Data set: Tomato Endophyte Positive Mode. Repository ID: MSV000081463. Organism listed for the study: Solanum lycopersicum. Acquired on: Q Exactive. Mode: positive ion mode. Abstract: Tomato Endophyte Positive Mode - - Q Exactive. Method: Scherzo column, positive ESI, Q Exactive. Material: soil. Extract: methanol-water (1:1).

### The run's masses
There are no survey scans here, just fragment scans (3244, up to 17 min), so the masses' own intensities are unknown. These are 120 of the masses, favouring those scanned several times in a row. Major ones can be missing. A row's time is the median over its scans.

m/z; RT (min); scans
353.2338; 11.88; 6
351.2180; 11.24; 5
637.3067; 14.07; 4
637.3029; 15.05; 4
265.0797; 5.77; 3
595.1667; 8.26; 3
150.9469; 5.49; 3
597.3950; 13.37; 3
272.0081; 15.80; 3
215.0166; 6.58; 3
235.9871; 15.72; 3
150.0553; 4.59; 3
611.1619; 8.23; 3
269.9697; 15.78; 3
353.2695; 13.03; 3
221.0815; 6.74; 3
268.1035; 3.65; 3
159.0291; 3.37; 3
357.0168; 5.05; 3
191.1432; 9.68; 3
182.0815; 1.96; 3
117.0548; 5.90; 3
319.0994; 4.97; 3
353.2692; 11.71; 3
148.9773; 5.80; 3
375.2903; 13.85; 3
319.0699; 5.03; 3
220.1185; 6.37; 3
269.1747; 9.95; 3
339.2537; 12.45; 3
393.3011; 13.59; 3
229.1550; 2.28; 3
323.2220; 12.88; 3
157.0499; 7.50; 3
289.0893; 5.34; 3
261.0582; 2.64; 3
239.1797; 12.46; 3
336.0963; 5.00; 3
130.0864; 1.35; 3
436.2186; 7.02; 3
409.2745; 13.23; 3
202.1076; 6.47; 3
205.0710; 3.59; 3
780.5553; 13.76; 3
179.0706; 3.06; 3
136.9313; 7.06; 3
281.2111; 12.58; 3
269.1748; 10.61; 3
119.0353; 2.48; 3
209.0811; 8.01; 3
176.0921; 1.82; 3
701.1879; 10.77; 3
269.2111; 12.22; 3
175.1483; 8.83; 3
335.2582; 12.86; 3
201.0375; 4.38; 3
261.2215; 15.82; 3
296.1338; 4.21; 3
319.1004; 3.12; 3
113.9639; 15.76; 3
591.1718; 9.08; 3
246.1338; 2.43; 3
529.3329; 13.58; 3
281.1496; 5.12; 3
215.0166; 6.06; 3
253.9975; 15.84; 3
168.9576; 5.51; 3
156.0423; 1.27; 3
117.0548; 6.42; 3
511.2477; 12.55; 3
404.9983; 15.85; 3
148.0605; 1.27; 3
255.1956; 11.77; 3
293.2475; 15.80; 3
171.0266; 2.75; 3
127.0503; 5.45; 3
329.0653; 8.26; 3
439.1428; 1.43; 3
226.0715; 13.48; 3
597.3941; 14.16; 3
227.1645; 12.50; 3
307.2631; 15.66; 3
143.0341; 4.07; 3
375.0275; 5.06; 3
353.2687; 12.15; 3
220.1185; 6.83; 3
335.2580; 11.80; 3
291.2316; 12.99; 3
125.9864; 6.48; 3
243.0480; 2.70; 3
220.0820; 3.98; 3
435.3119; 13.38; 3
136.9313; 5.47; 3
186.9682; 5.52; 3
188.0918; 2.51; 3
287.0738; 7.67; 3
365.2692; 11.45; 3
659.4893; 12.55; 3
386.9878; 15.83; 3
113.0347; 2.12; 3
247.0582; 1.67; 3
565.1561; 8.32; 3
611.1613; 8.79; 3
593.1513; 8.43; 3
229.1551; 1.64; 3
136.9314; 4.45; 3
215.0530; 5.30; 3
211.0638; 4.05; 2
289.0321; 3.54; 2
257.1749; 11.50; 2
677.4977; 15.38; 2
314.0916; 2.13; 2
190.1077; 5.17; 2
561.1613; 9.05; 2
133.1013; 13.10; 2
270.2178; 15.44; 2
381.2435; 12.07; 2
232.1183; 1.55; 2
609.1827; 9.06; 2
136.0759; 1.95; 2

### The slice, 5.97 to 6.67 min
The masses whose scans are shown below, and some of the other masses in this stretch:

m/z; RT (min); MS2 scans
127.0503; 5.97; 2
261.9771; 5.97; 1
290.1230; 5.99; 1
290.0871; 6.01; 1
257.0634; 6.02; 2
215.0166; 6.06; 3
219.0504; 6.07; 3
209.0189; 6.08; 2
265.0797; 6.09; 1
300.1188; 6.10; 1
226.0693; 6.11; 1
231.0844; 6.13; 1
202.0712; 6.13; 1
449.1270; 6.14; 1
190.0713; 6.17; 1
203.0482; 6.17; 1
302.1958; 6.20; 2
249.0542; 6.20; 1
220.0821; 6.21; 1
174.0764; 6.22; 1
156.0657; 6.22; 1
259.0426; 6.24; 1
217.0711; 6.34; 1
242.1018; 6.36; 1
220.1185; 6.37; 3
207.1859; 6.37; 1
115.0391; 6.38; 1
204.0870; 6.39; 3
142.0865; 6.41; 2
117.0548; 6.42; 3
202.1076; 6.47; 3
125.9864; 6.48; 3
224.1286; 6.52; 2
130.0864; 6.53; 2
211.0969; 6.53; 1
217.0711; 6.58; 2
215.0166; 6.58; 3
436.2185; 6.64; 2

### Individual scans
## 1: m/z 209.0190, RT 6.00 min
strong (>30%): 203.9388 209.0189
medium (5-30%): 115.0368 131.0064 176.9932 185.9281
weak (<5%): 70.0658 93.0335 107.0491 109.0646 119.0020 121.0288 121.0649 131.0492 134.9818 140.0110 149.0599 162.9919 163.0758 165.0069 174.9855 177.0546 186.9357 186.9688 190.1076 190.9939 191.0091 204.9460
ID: Mass differences fit CH4O to 176.9932. Likely formula C4H11O6P ([M+Na]+, ion C4H11NaO6P+).

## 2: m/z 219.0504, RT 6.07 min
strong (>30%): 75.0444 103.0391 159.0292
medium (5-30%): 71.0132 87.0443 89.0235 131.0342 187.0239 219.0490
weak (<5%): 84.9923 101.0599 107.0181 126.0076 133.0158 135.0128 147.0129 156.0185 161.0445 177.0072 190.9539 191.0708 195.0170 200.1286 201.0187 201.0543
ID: Mass differences fit CH4O to 187.0239, C2H4O2 to 159.0292. Likely formula C8H10O7 ([M+H]+, ion C8H11O7+). Confidence 0.76.

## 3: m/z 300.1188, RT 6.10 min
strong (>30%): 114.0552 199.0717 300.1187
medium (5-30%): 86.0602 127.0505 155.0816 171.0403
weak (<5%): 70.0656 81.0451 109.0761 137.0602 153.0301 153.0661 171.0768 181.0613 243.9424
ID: Likely formula C12H17N3O6 ([M+H]+, ion C12H18N3O6+). Confidence 0.89. Class: Carboxylic acids and derivatives.

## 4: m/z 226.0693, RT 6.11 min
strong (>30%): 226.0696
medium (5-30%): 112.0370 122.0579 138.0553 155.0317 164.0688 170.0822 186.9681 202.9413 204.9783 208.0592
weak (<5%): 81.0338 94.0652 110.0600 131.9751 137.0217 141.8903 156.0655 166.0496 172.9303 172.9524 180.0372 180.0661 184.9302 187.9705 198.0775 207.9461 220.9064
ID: Mass differences fit H2O to 208.0592. Best ion formula, uncertain: C8H13NNaO5+. A better scan would help confirm this. Confidence 0.76.

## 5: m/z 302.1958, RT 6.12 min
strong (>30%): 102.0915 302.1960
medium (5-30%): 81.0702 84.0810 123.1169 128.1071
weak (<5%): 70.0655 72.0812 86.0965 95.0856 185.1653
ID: Tentatively CC1(C)CC(OC(=O)CCC(=O)O)CC(C)(C)N1CCO or a related isomer (C15H27NO5, [M+H]+). Confidence 0.52.
Structure candidates for C15H27NO5 [M+H]+, most likely first: CC1(C)CC(OC(=O)CCC(=O)O)CC(C)(C)N1CCO 0.36; CC1(C)CC(O)CC(C)(C)N1CCOC(=O)CCC(=O)O 0.07; CCON1C(C)(C)CC(OC(=O)CCC(=O)O)CC1(C)C 0.03; not listed 0.54

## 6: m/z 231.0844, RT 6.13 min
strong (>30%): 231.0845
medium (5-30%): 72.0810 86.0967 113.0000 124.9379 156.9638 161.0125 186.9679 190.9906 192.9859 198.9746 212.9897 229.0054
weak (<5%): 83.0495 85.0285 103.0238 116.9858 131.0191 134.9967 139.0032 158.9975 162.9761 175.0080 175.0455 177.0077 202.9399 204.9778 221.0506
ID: By mass alone: 72.0810 C4H10N+.

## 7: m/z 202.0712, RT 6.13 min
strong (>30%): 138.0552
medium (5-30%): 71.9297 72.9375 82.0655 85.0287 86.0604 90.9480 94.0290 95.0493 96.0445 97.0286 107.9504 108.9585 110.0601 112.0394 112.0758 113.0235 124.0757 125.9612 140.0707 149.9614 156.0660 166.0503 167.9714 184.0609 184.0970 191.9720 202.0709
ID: The ion is C8H12NO5+. Confidence 1.00.
Structure candidates for C8H11NO5 [M+H]+, most likely first: CC(=CC(=O)O)C(=O)NC(C)C(=O)O (in silico) 0.09; CC(=CC(=O)NC(C)C(=O)O)C(=O)O (in silico) 0.03; not listed 0.88

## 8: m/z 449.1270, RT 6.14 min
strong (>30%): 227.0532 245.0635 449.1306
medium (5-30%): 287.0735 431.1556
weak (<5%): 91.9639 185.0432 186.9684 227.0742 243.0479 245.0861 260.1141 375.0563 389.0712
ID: Mass differences fit C6H10O5 to 287.0735.

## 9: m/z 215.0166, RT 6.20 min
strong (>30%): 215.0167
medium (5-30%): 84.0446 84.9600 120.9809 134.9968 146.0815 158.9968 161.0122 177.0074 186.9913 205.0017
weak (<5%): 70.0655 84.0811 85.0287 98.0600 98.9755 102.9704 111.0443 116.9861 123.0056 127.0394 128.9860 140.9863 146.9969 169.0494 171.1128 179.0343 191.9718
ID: By mass alone: 85.0287 C4H5O2+.

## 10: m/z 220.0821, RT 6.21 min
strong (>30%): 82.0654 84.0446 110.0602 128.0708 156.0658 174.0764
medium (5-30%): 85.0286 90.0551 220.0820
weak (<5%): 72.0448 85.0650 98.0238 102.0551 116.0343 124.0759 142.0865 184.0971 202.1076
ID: Likely formula C8H13NO6 ([M+H]+, ion C8H14NO6+). Confidence 1.00. Class: Carboxylic acids and derivatives.
Structure candidates for C8H13NO6 [M+H]+, most likely first: 2-(1-carboxyethylamino)pentanedioic acid, CC(NC(CCC(=O)O)C(=O)O)C(=O)O 0.34; not listed 0.66

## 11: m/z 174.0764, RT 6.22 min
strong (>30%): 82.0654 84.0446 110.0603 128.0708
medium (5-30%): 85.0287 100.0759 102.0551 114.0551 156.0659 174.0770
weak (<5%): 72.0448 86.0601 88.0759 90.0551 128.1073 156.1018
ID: The ion is C7H12NO4+. Confidence 1.00. Class: Carboxylic acids and derivatives.

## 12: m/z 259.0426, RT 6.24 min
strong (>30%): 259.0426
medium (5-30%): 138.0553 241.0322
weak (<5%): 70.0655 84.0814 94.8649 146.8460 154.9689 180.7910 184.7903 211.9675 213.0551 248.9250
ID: Mass differences fit H2O to 241.0322. By mass alone: 138.0553 C7H8NO2+.

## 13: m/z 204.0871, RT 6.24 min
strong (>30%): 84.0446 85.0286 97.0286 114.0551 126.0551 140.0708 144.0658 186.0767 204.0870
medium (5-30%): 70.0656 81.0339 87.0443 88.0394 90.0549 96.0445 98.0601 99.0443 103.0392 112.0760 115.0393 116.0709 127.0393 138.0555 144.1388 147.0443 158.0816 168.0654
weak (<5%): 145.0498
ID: [M+H-H2O]+ of C8H15NO6. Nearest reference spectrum N-acetylglucosamine, CC(=O)NC1C(O)OC(CO)C(O)C1O; the fit is partial, so an isomer is as likely. Class: Organooxygen compounds.

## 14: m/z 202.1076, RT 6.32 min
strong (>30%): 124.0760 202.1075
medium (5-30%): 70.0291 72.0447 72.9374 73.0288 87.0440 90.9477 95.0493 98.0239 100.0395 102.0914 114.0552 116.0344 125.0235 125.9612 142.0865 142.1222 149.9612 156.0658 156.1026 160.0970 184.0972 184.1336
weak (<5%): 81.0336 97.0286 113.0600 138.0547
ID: The ion is C9H16NO4+. Confidence 1.00.

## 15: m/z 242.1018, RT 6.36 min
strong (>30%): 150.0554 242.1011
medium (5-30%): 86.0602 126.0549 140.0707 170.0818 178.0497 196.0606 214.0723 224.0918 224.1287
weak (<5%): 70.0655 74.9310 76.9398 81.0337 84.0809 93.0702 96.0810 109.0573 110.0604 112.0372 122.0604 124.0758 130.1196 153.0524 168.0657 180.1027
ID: Mass differences fit H2O to 224.0918, C2H6O to 196.0606. By mass alone: 170.0818 C8H12NO3+, 168.0657 C8H10NO3+, 140.0707 C7H10NO2+, 126.0549 C6H8NO2+, 86.0602 C4H8NO+. Ranked ion formulas (unconfirmed): C11H16NO5+ 0.87. Top candidate: [M+H]+ of C11H15NO5.

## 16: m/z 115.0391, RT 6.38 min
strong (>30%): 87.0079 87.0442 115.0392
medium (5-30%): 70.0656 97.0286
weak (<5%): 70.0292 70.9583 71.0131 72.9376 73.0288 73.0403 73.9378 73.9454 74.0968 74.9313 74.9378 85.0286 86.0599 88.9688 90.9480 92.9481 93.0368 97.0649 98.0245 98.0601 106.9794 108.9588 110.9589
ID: Mass differences fit H2O to 97.0286, CO to 87.0442, C2H4 to 87.0079. By mass alone: 97.0286 C5H5O2+, 87.0442 C4H7O2+, 87.0079 C3H3O3+, 85.0286 C4H5O2+, 73.0288 C3H5O2+.

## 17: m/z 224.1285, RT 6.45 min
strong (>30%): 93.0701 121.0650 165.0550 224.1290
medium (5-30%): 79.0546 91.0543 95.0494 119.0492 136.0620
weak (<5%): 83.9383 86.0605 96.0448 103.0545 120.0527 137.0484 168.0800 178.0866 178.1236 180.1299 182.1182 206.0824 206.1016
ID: The ion is C12H18NO3+. Confidence 1.00.
Structure candidates for C12H18NO3 [M]+, most likely first: tyrosine betaine, C[N+](C)(C)C(Cc1ccc(O)cc1)C(=O)O 0.10; C[N+](C)(C)CC(OC(=O)O)c1ccccc1 (in silico) 0.05; not listed 0.85

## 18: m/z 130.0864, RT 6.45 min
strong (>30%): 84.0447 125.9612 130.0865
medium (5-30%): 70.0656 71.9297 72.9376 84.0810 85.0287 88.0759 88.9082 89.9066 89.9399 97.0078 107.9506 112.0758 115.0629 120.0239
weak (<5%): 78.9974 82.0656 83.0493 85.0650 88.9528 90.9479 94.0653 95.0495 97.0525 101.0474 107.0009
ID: Mass differences fit CH2O2 to 84.0810, C2H6O to 84.0447, C2H4O2 to 70.0656. Likely formula C6H11NO2 ([M+H]+, ion C6H12NO2+). Confidence 0.85.

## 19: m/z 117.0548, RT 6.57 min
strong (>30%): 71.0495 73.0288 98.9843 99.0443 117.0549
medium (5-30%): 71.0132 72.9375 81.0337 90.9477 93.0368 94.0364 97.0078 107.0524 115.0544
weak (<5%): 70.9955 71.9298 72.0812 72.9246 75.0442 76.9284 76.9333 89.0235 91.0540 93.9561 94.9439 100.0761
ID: Mass differences fit H2O to 99.0443, 2 H2O to 81.0337, CH2O2 to 71.0495, C2H6O to 71.0132. Likely formula C5H8O3 ([M+H]+, ion C5H9O3+). Confidence 0.71.

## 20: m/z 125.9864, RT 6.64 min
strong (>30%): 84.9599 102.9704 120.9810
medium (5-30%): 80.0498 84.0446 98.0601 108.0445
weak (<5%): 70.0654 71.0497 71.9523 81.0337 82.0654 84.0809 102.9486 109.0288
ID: Reads as calcium adduct ion (CaC3H4NO2+). Confidence 0.65.

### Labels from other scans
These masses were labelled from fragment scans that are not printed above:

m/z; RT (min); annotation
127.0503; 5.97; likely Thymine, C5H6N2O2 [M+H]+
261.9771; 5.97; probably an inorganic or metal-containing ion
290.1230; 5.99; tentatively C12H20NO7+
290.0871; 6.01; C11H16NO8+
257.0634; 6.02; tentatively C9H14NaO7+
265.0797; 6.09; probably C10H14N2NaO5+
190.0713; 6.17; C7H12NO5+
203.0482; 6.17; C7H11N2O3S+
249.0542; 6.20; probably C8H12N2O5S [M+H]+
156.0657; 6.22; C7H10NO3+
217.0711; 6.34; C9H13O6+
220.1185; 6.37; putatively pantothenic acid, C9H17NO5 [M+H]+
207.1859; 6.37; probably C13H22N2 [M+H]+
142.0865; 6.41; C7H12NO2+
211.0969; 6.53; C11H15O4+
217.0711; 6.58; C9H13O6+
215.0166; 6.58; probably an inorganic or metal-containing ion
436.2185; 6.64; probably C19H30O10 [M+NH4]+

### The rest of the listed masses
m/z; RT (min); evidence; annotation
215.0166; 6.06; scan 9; unknown
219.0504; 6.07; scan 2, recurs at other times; probably C8H10O7 [M+H]+ (perhaps background, or a peak's tail)
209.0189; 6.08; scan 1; probably C4H11O6P [M+Na]+
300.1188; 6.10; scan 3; probably C12H17N3O6 [M+H]+
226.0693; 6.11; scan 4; tentatively C8H13NNaO5+
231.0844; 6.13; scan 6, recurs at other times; unknown (perhaps background, or a peak's tail)
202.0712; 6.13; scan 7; C8H12NO5+
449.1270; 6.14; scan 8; unknown
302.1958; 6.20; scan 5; tentatively CC1(C)CC(OC(=O)CCC(=O)O)CC(C)(C)N1CCO or an isomer, C15H27NO5 [M+H]+, usually a lab contaminant
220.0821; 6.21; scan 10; probably C8H13NO6 [M+H]+
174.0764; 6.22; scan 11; C7H12NO4+
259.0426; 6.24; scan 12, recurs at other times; unknown (perhaps background, or a peak's tail)
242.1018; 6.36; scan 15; unknown
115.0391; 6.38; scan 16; unknown
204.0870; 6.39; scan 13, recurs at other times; tentatively N-acetylglucosamine or an isomer, C8H15NO6 [M+H-H2O]+ (perhaps background, or a peak's tail)
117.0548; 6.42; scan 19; probably C5H8O3 [M+H]+
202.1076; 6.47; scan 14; C9H16NO4+
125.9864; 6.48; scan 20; probably a calcium adduct ion
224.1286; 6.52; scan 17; C12H18NO3+
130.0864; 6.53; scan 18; probably C6H11NO2 [M+H]+